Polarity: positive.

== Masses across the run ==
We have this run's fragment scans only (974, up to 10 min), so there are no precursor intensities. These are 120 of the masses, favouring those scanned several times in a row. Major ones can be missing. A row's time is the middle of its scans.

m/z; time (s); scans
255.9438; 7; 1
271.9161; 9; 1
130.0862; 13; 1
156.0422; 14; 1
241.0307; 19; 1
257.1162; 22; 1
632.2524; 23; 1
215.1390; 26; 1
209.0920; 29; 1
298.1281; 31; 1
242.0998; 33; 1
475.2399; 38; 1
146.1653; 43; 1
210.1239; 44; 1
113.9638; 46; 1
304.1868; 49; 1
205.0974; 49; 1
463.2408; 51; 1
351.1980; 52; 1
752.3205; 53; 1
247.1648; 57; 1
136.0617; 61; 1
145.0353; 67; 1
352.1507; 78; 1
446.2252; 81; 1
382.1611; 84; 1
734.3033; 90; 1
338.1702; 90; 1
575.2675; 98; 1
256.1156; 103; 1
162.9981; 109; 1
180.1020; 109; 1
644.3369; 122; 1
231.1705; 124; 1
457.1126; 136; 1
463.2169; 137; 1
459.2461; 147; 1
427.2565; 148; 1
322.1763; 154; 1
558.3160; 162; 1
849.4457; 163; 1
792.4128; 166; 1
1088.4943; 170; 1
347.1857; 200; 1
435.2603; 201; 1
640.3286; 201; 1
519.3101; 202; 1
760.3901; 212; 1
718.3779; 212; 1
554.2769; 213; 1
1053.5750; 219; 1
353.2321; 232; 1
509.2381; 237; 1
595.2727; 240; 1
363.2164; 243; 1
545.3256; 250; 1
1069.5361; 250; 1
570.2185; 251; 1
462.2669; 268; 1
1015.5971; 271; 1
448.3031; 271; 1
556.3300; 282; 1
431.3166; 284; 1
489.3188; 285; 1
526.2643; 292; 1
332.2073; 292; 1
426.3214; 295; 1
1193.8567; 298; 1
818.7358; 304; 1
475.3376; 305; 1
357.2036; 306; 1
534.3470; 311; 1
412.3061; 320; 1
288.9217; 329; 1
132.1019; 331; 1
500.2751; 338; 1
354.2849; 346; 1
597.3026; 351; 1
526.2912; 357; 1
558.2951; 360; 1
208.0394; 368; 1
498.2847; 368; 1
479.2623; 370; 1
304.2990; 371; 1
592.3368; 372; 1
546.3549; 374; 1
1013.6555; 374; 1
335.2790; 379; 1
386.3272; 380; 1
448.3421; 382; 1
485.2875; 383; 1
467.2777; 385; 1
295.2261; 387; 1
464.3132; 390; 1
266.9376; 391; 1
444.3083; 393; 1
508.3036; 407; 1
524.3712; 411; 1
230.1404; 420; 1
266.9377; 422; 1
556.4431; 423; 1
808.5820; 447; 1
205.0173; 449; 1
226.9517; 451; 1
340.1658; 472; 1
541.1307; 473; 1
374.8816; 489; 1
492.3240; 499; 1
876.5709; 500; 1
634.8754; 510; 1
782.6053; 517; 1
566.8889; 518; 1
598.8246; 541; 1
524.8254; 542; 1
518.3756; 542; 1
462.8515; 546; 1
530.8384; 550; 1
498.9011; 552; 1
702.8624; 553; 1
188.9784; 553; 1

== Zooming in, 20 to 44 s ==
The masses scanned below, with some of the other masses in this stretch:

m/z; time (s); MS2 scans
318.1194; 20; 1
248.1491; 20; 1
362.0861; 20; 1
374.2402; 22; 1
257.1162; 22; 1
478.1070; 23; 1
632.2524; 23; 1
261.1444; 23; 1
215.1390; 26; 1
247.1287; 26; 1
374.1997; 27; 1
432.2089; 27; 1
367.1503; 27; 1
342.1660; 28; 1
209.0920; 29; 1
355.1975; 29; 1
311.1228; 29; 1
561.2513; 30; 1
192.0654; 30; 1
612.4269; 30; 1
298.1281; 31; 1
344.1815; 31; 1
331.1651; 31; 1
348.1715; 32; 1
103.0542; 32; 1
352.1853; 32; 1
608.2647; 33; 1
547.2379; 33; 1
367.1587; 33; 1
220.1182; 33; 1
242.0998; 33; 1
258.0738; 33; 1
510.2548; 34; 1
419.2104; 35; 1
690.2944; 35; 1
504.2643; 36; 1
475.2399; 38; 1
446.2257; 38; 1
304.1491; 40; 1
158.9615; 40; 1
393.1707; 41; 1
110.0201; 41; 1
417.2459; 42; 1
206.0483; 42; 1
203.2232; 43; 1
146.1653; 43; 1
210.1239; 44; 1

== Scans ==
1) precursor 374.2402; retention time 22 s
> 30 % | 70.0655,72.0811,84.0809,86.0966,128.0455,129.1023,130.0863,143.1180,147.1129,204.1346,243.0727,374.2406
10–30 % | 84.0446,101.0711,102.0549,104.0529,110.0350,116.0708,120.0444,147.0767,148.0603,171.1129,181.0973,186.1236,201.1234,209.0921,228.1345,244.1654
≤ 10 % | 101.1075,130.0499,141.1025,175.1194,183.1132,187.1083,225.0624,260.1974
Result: Fragment formulas: 129.1023 C6H13N2O+, 128.0455 C4H6N3O2+. Ion C16H32N5O5+, likely [M+H]+ of C16H31N5O5; structure open. (p = 0.83)

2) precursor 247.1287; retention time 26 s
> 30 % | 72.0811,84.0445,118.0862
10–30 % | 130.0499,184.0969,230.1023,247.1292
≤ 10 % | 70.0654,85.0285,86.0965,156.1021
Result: Assigned product ions: 230.1023 C10H16NO5+, 184.0969 C9H14NO3+, 130.0499 C5H8NO3+, 118.0862 C5H12NO2+, 84.0445 C4H6NO+, 72.0811 C4H10N+. Likely gamma-glutamylvaline, CC(C)C(NC(=O)CCC(N)C(=O)O)C(=O)O (C10H18N2O5, [M+H]+). (p = 0.71).
Structure candidates for C10H18N2O5 [M+H]+, most likely first: gamma-glutamylvaline, CC(C)C(NC(=O)CCC(N)C(=O)O)C(=O)O, p=0.71; 2-amino-5-[[(1S)-1-carboxybutyl]amino]-5-oxopentanoic acid, CCCC(NC(=O)CCC(N)C(=O)O)C(=O)O, p=0.04; not listed, p=0.25

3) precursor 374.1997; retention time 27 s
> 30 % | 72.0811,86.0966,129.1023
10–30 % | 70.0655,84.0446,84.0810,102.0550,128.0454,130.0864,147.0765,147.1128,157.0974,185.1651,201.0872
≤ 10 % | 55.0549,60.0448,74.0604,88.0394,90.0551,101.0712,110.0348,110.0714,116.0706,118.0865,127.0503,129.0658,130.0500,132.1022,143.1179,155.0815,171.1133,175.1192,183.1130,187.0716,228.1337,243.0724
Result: Low-mass fragments fit 129.1023 C6H13N2O+, 86.0966 C5H12N+, 84.0810 C5H10N+, 72.0811 C4H10N+, 70.0655 C4H8N+. Commonly read as 86.0966 (leucine or isoleucine immonium), 84.0810 (lysine or pipecolate immonium), 70.0655 (proline immonium), though other structures fit.

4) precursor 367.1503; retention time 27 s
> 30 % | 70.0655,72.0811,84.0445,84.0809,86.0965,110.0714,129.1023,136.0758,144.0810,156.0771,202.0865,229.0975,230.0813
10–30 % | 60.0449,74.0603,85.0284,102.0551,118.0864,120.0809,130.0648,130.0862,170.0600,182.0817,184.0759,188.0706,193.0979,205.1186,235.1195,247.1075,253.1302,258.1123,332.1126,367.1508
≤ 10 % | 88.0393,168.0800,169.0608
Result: Fragment formulas: 230.0813 C13H12NO3+, 136.0758 C8H10NO+, 72.0811 C4H10N+, 70.0655 C4H8N+. Ion C17H23N2O7+, likely [M+H]+ of C17H22N2O7; structure open. (p = 0.74)

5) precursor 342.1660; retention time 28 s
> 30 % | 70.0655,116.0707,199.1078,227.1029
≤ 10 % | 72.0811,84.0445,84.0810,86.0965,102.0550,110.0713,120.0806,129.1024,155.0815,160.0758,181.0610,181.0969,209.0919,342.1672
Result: Fragments: 227.1029 C10H15N2O4+, 116.0707 C5H10NO2+, 70.0655 C4H8N+. [M+H]+ of C15H23N3O6; probably Pro-Glu-Pro, O=C(O)CCC(NC(=O)C1CCCN1)C(=O)N1CCCC1C(=O)O or a near isomer. (p = 0.72) Likely class: Polypeptides.

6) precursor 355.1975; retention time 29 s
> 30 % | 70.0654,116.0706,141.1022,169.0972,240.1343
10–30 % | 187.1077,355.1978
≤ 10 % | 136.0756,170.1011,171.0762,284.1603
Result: Peaks explained: 169.0972 C8H13N2O2+, 141.1022 C7H13N2O+, 116.0706 C5H10NO2+, 70.0654 C4H8N+. [M+H]+ of C16H26N4O5; probably CC(N)C(=O)N1CCCC1C(=O)NC(C)C(=O)N1CCCC1C(=O)O or a near isomer. (p = 0.77)

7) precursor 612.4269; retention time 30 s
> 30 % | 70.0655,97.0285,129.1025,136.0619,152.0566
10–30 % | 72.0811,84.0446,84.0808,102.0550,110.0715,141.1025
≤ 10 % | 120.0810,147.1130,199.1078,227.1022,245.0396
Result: Low-mass fragments fit 136.0619 C5H6N5+, 129.1025 C6H13N2O+, 110.0715 C5H8N3+, 97.0285 C5H5O2+, 70.0655 C4H8N+. Commonly read as 136.0619 (protonated adenine), 110.0715 (histidine immonium), 70.0655 (proline immonium), though other structures fit.

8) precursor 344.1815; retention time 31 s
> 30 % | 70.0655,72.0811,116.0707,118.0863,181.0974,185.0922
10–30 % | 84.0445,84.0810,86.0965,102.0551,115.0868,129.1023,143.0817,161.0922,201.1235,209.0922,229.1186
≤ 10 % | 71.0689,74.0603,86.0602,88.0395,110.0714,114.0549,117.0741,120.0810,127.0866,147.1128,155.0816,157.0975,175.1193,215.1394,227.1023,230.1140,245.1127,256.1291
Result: Assigned product ions: 72.0811 C4H10N+, 70.0655 C4H8N+. [M+H]+ of C15H25N3O6; probably Glu-Val-Pro, CC(C)C(NC(=O)C(N)CCC(=O)O)C(=O)N1CCCC1C(=O)O or a near isomer. (p = 0.73)

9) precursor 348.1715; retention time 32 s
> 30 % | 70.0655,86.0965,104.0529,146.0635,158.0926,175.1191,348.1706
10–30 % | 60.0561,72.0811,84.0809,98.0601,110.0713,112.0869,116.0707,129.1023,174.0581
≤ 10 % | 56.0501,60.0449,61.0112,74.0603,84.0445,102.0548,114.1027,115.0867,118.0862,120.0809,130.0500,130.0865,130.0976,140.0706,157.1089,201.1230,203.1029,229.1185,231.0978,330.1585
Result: Assigned ions: 175.1191 C6H15N4O2+, 158.0926 C6H12N3O2+, 146.0635 C6H12NOS+, 104.0529 C4H10NS+, 86.0965 C5H12N+, 70.0655 C4H8N+. Ion formula probably C13H26N5O4S+. (p = 0.68)

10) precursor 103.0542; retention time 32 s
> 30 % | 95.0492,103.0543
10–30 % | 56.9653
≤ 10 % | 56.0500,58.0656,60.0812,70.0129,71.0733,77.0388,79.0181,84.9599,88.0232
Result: The ion is C8H7+. May be an in-source fragment.

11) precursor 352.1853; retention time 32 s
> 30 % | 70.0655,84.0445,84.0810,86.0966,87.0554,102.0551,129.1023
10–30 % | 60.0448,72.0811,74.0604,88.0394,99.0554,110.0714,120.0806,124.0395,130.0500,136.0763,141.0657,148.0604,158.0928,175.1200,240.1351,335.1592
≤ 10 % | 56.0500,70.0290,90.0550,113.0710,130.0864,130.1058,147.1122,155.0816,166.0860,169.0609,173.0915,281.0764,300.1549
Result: Mass differences fit NH3 to 335.1592. Low-mass fragments fit 129.1023 C6H13N2O+, 86.0966 C5H12N+, 84.0810 C5H10N+, 84.0445 C4H6NO+, 70.0655 C4H8N+. Commonly read as 86.0966 (leucine or isoleucine immonium), 84.0810 (lysine or pipecolate immonium), 84.0445 (glutamate or glutamine fragment), though other structures fit.

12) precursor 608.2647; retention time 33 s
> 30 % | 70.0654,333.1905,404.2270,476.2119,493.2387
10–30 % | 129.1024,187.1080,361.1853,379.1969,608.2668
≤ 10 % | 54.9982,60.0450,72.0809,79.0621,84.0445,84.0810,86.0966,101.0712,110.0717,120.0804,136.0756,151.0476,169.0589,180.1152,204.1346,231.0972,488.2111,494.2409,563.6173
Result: Assigned ions: 493.2387 C20H34N6NaO7+, 70.0654 C4H8N+. Ion C24H39N7NaO10+, likely [M+Na]+ of C24H39N7O10; structure open. (p = 0.73)

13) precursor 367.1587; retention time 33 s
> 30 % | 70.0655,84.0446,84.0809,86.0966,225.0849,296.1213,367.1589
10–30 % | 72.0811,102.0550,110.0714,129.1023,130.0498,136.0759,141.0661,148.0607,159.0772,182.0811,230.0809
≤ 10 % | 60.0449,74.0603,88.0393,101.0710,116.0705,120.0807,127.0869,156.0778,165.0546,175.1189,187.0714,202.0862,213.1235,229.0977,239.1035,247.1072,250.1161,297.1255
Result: Tentatively CC(=O)NC(C)C(=O)NC(C)C(=O)NC(C)C(=O)NC(C)C(=O)O or a related isomer (C14H24N4O6, [M+Na]+). This ion alone may not settle the call. (p = 0.53)

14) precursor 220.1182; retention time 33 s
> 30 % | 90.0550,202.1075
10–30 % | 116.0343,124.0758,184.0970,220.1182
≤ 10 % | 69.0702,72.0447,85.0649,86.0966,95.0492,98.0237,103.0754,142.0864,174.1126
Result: C9H17NO5, seen as [M+H]+. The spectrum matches pantothenic acid, CC(C)(CO)C(O)C(=O)NCCC(=O)O (MSI level 2).

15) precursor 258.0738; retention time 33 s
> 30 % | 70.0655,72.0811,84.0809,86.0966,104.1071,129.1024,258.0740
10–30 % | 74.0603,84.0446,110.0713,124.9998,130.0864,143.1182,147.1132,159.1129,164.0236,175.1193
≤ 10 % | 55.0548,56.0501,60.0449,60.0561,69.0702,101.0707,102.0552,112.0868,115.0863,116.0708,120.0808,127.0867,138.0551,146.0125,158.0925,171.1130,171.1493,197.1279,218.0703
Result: Comes out with scan 14, and the two masses fit one molecule, C9H17NO5, as [M+H]+ there and [M+K]+ here. Without that clue: Ion formula probably C12H13NNaO4+. This ion alone may not settle the call.

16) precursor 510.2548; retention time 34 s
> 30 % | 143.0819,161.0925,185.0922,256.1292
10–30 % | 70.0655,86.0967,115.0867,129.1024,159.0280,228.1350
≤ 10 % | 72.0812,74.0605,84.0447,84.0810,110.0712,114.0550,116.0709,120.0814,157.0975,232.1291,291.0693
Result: Low-mass fragments fit 161.0925 C6H13N2O3+, 143.0819 C6H11N2O2+, 129.1024 C6H13N2O+, 115.0867 C5H11N2O+, 70.0655 C4H8N+. Commonly read as 70.0655 (proline immonium), though other structures fit.

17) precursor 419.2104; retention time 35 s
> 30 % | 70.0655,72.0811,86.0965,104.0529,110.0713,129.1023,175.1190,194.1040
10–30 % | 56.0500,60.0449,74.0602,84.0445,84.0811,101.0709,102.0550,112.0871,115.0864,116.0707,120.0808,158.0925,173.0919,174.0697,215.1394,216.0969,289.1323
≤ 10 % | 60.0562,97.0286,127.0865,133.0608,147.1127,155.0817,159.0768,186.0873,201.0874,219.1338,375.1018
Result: Tentative formulas, best first: C21H31N4O3S+, score 0.08. Low-mass fragments fit 129.1023 C6H13N2O+, 110.0713 C5H8N3+, 86.0965 C5H12N+, 72.0811 C4H10N+, 70.0655 C4H8N+. Commonly read as 110.0713 (histidine immonium), 86.0965 (leucine or isoleucine immonium), 70.0655 (proline immonium), though other structures fit.

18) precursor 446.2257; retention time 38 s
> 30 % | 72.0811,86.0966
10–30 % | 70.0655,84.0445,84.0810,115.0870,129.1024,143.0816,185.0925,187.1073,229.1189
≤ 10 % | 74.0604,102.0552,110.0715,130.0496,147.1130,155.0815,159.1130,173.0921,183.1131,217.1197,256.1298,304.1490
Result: Ion formula probably C18H32N5O8+. This ion alone may not settle the call. (p = 0.80)

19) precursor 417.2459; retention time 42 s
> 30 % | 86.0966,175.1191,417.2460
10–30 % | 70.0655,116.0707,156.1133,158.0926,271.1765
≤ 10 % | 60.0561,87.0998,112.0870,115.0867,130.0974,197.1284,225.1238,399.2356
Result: Fragments: 175.1191 C6H15N4O2+, 86.0966 C5H12N+, 70.0655 C4H8N+. Ion C17H33N6O6+, likely [M+H]+ of C17H32N6O6; structure open. (p = 0.99)

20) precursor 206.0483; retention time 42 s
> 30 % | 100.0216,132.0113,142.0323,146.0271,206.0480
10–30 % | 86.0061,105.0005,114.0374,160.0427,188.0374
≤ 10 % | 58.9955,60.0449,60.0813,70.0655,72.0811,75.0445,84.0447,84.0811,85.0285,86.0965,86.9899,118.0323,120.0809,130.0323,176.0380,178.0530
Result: Peaks explained: 146.0271 C5H8NO2S+, 142.0323 C6H8NOS+, 132.0113 C4H6NO2S+, 100.0216 C4H6NS+. Ion C7H12NO4S+, likely [M+H]+ of C7H11NO4S; structure open. (p = 0.76). Likely class: Carboxylic acids and derivatives.
Structure candidates for C7H11NO4S [M+H]+, most likely first: CC(C(=O)O)C1NC(C(=O)O)CS1 (in silico), p=0.07; O=C(O)CCC1NC(C(=O)O)CS1 (in silico), p=0.07; not listed, p=0.86

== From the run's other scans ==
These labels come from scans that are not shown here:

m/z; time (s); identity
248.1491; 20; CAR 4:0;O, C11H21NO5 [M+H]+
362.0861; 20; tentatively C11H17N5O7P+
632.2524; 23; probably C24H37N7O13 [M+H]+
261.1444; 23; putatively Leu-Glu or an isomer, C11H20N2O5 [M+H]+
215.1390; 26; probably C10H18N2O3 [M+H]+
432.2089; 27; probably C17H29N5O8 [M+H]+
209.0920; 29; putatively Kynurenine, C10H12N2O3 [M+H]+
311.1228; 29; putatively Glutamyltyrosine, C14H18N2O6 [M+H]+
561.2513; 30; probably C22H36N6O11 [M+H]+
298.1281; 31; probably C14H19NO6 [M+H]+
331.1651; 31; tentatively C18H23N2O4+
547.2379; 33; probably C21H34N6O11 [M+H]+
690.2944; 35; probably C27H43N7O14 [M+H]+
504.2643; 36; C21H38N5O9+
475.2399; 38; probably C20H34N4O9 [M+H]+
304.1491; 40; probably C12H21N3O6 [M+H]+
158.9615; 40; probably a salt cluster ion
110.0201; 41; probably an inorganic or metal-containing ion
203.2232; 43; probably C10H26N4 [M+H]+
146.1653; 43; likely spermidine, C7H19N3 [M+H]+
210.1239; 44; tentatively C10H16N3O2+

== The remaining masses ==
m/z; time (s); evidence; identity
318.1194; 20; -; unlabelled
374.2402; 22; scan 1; probably C16H31N5O5 [M+H]+
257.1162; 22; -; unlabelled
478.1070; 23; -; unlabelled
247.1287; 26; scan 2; likely gamma-glutamylvaline, C10H18N2O5 [M+H]+
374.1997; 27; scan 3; unlabelled
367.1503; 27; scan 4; probably C17H22N2O7 [M+H]+
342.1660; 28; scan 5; likely Pro-Glu-Pro or an isomer, C15H23N3O6 [M+H]+
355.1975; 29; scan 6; likely CC(N)C(=O)N1CCCC1C(=O)NC(C)C(=O)N1CCCC1C(=O)O or an isomer, C16H26N4O5 [M+H]+
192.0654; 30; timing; probably [M+H-NH3]+ of the molecule that gives 209.0920 (putatively Kynurenine)
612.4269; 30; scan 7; unlabelled
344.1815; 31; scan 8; likely Glu-Val-Pro or an isomer, C15H25N3O6 [M+H]+
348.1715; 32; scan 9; tentatively C13H26N5O4S+
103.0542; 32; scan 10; probably C8H7+
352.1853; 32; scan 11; unlabelled
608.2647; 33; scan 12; probably C24H39N7O10 [M+Na]+
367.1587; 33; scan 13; tentatively CC(=O)NC(C)C(=O)NC(C)C(=O)NC(C)C(=O)NC(C)C(=O)O or an isomer, C14H24N4O6 [M+Na]+
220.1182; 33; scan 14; putatively pantothenic acid, C9H17NO5 [M+H]+
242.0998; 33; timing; probably [M+Na]+ of the molecule that gives 220.1182 (putatively pantothenic acid)
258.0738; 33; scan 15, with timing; tentatively C12H13NNaO4+, though it may just be [M+K]+ of the molecule that gives 220.1182 (putatively pantothenic acid)
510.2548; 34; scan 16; unlabelled
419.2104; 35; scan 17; unlabelled
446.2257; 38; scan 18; tentatively C18H32N5O8+
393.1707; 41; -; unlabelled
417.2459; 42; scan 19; probably C17H32N6O6 [M+H]+
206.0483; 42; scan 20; probably C7H11NO4S [M+H]+

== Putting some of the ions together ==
- At 29 s, 2 masses probably come from one molecule, putatively Kynurenine (C10H12N2O3): 209.0920 [M+H]+ and 192.0654 [M+H-NH3]+.
- At 33 s, 2 masses probably come from one molecule, putatively pantothenic acid (C9H17NO5): 220.1182 [M+H]+ and 242.0998 [M+Na]+.